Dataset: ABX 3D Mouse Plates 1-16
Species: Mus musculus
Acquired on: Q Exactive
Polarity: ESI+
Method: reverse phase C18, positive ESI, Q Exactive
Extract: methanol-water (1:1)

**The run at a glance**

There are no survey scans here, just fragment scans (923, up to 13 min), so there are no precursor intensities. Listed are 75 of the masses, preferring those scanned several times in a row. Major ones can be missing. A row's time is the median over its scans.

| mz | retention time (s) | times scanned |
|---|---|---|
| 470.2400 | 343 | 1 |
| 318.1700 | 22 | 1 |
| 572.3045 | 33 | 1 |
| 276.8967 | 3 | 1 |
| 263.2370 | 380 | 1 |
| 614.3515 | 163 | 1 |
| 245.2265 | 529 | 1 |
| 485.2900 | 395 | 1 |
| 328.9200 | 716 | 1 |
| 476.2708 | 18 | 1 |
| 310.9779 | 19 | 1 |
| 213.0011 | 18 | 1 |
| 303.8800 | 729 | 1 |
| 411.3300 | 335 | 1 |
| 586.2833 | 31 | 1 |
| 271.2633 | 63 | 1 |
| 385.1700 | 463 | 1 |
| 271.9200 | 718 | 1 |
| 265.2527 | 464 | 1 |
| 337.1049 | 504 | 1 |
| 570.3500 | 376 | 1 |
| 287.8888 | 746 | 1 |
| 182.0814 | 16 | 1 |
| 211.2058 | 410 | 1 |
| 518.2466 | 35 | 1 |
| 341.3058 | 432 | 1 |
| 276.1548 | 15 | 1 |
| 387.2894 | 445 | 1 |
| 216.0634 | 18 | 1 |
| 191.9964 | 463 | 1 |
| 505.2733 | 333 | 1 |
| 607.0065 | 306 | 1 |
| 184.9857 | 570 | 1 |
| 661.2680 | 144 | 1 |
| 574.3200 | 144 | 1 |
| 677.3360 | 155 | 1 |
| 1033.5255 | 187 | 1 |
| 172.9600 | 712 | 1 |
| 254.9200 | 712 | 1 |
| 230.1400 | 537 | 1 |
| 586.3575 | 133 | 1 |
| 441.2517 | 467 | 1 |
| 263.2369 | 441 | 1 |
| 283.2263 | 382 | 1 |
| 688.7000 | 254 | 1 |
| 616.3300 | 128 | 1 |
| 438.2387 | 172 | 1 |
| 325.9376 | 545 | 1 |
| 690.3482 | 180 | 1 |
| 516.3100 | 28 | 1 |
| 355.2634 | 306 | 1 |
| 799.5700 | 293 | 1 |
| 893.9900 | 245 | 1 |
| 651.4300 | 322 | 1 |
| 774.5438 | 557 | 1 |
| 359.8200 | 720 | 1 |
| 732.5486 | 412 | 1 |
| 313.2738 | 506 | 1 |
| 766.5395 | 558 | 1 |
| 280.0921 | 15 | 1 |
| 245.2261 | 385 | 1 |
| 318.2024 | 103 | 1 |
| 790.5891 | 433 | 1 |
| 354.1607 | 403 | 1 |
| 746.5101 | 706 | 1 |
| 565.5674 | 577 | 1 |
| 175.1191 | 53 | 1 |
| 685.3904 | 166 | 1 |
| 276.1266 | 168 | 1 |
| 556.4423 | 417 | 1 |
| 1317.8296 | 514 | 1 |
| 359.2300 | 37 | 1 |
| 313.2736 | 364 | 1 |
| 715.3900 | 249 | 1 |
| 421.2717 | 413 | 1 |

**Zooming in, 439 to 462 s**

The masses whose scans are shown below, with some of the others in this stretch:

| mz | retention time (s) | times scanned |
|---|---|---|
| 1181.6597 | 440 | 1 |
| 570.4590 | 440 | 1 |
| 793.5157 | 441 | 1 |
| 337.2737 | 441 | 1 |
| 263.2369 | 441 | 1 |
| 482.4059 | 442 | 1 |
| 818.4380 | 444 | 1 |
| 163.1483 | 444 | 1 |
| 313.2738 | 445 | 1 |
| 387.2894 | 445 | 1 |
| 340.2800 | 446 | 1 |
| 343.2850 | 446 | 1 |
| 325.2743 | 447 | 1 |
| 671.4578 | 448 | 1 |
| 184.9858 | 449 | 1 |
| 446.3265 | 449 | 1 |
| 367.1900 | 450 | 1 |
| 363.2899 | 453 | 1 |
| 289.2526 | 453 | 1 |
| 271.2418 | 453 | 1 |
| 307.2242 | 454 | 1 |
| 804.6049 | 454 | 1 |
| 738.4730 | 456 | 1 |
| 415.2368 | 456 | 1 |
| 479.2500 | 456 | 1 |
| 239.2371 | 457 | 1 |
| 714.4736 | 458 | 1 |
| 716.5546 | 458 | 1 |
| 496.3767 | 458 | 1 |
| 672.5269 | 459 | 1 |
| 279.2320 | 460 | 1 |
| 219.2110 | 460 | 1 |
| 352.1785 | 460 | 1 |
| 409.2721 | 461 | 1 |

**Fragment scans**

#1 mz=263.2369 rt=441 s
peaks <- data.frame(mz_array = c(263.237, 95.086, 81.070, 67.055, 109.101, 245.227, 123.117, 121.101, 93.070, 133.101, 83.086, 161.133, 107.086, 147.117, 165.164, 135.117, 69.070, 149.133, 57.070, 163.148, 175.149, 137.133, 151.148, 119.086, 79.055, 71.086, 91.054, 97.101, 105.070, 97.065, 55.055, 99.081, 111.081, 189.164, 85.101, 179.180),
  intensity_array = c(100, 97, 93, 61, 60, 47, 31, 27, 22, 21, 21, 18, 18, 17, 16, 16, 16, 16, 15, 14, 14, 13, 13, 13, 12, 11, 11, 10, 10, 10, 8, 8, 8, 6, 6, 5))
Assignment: Composition C18H31O+; not identified further. Estimated probability 1.00. Likely class: Fatty Acyls.

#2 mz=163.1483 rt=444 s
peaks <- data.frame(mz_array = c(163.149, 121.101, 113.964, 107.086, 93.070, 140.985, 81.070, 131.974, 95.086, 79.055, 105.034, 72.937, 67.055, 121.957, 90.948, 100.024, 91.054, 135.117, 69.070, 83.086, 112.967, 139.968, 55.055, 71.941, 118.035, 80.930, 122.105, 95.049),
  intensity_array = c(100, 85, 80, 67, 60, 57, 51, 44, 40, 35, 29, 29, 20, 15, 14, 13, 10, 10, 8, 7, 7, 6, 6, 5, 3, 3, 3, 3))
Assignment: Composition C12H19+; not identified further. Estimated probability 0.99.

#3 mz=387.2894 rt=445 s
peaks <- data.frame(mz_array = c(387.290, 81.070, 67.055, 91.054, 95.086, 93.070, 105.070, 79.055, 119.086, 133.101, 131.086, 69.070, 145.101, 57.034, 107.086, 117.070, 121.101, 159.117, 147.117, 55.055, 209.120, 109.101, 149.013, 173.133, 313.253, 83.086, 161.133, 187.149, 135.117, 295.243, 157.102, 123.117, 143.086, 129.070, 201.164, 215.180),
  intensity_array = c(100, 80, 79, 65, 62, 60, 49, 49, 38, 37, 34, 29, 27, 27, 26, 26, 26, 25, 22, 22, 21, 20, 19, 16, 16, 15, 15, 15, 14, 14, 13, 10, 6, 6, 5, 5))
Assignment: Composition C25H39O3+; not identified further. Estimated probability 1.00.

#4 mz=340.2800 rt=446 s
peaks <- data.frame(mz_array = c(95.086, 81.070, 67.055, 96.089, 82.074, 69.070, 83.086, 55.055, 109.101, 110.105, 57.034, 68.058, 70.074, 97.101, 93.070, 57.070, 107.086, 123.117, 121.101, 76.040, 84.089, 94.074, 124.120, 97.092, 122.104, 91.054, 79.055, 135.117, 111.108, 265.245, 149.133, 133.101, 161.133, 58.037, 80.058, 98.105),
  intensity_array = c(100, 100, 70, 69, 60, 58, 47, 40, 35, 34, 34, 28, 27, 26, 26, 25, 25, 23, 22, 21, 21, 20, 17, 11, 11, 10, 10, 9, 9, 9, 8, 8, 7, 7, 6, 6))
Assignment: By mass alone: 95.086 C7H11+, 83.086 C6H11+, 81.070 C6H9+, 69.070 C5H9+, 67.055 C5H7+.

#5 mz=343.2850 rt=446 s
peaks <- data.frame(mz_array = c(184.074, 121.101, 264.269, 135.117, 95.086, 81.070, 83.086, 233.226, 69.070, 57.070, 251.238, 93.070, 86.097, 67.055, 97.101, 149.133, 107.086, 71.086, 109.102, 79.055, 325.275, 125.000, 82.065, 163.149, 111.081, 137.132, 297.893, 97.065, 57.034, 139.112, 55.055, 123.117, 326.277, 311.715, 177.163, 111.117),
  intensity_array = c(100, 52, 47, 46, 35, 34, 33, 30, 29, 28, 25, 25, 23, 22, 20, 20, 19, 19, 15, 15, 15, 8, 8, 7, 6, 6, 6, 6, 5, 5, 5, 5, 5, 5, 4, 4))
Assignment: Precursor loses H2O to 325.275. By mass alone: 135.117 C10H15+, 121.101 C9H13+, 95.086 C7H11+, 83.086 C6H11+, 81.070 C6H9+.

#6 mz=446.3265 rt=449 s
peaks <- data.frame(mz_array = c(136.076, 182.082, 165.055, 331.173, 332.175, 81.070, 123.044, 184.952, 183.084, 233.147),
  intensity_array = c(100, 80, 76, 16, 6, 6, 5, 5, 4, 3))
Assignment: Composition C27H44NO4+; not identified further. Estimated probability 1.00. Likely class: Carboxylic acids and derivatives.

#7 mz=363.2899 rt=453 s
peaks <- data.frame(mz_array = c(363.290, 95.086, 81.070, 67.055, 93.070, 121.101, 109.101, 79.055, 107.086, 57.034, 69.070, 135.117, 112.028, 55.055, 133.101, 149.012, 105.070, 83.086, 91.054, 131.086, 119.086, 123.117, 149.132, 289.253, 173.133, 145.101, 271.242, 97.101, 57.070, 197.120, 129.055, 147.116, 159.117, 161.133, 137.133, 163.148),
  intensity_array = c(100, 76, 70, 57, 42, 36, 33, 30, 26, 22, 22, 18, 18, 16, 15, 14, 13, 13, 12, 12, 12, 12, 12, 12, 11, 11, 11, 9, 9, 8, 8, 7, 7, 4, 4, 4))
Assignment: Composition C23H39O3+; not identified further. Estimated probability 1.00.

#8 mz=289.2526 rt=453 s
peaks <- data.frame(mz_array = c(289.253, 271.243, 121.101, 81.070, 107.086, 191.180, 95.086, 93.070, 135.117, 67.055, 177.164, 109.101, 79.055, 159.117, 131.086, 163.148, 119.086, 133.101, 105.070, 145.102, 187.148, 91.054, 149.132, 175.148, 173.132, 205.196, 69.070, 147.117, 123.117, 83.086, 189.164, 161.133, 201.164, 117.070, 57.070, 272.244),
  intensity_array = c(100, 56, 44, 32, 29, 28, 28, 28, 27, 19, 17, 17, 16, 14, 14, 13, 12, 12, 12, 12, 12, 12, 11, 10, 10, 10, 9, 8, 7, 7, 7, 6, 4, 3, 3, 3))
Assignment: Composition C20H33O+; not identified further. Estimated probability 1.00. Likely class: Fatty Acyls.

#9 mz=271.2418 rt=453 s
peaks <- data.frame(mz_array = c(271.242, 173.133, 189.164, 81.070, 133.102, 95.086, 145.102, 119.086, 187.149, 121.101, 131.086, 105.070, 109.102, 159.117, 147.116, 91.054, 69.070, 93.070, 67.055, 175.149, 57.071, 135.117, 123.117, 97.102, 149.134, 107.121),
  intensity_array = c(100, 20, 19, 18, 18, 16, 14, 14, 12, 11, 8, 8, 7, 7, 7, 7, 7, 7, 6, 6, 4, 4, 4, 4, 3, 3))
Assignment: Composition C20H31+; not identified further. Estimated probability 1.00.

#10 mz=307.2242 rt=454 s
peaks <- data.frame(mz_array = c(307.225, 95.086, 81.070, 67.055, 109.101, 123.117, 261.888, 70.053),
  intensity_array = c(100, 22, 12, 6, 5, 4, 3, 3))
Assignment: Composition C17H32NaO3+; not identified further. This ion alone may not settle the call. Estimated probability 0.93.

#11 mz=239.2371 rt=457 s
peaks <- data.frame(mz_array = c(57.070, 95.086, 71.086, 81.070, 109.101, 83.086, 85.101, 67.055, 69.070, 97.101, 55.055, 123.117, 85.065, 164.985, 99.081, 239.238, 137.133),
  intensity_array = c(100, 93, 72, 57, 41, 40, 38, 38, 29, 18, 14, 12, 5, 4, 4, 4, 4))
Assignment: Composition C16H31O+; not identified further. Estimated probability 1.00. Likely class: Fatty Acyls.

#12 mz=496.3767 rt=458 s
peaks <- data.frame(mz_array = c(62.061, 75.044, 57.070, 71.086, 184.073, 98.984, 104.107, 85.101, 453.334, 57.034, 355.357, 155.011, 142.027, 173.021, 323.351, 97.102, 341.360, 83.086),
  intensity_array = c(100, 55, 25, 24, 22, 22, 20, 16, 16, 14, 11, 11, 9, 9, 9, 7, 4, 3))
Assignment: Composition C25H55NO6P+; not identified further. Estimated probability 1.00. Likely class: Glycerophospholipids.

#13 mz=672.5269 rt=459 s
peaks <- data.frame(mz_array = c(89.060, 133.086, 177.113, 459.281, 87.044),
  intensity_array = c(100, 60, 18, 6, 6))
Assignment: Likely formula C34H70O11 ([M+NH4]+, ion C34H74NO11+). Estimated probability 0.92. Likely class: Organooxygen compounds.
Chance of each structure for C34H70O11 [M+NH4]+: CCCCCCCCCCCCCCOCCOCCOCCOCCOCCOCCOCCOCCOCCOCCO 28%; CCCCCCCCCCCCC(C)OCCOCCOCCOCCOCCOCCOCCOCCOCCOCCO (in silico) 5%; something else 67%

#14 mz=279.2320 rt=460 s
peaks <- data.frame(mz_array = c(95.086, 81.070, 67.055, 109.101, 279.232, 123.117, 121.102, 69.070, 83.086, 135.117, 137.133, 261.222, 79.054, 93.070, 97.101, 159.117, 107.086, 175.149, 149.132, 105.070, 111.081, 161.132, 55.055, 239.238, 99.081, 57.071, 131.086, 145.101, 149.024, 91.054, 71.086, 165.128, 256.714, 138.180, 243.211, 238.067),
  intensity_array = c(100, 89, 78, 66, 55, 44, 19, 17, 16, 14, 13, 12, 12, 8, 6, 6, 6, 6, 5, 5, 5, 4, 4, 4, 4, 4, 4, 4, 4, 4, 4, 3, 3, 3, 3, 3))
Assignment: Composition C18H31O2+; not identified further. Estimated probability 1.00.

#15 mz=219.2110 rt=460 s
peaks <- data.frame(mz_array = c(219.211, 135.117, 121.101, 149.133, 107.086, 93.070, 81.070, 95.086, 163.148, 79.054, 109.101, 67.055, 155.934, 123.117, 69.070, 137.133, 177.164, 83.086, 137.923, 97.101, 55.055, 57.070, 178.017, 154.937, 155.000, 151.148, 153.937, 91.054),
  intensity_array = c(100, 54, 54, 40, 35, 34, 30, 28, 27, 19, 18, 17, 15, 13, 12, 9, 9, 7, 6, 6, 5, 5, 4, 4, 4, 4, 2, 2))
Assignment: Composition C16H27+; not identified further. Estimated probability 1.00.

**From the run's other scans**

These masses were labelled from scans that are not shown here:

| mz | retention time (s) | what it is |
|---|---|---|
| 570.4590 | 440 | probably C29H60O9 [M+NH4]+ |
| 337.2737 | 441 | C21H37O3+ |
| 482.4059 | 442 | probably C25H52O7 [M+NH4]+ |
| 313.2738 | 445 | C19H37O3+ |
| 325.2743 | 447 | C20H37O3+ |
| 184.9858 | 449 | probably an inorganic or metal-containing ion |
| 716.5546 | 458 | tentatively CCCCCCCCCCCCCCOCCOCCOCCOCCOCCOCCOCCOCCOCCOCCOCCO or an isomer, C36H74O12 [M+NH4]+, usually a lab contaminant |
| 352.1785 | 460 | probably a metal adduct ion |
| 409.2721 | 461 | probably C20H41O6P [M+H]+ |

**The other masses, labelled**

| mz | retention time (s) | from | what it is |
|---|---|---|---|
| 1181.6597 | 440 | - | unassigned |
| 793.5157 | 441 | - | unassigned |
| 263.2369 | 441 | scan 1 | C18H31O+ |
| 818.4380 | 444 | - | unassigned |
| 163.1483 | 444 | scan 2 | C12H19+ |
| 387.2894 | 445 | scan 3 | C25H39O3+ |
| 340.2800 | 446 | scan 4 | unassigned |
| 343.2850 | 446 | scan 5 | unassigned |
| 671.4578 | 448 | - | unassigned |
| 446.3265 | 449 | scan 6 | C27H44NO4+ |
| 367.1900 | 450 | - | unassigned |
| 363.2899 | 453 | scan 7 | C23H39O3+ |
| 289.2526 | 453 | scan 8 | C20H33O+ |
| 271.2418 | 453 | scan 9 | C20H31+ |
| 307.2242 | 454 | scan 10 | probably C17H32NaO3+ |
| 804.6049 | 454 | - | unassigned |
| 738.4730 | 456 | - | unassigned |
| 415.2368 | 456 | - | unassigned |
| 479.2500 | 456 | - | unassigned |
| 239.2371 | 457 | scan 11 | C16H31O+ |
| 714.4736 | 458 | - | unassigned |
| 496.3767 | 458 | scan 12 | C25H55NO6P+ |
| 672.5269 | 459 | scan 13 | probably C34H70O11 [M+NH4]+ |
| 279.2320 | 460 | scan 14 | C18H31O2+ |
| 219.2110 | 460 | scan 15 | C16H27+ |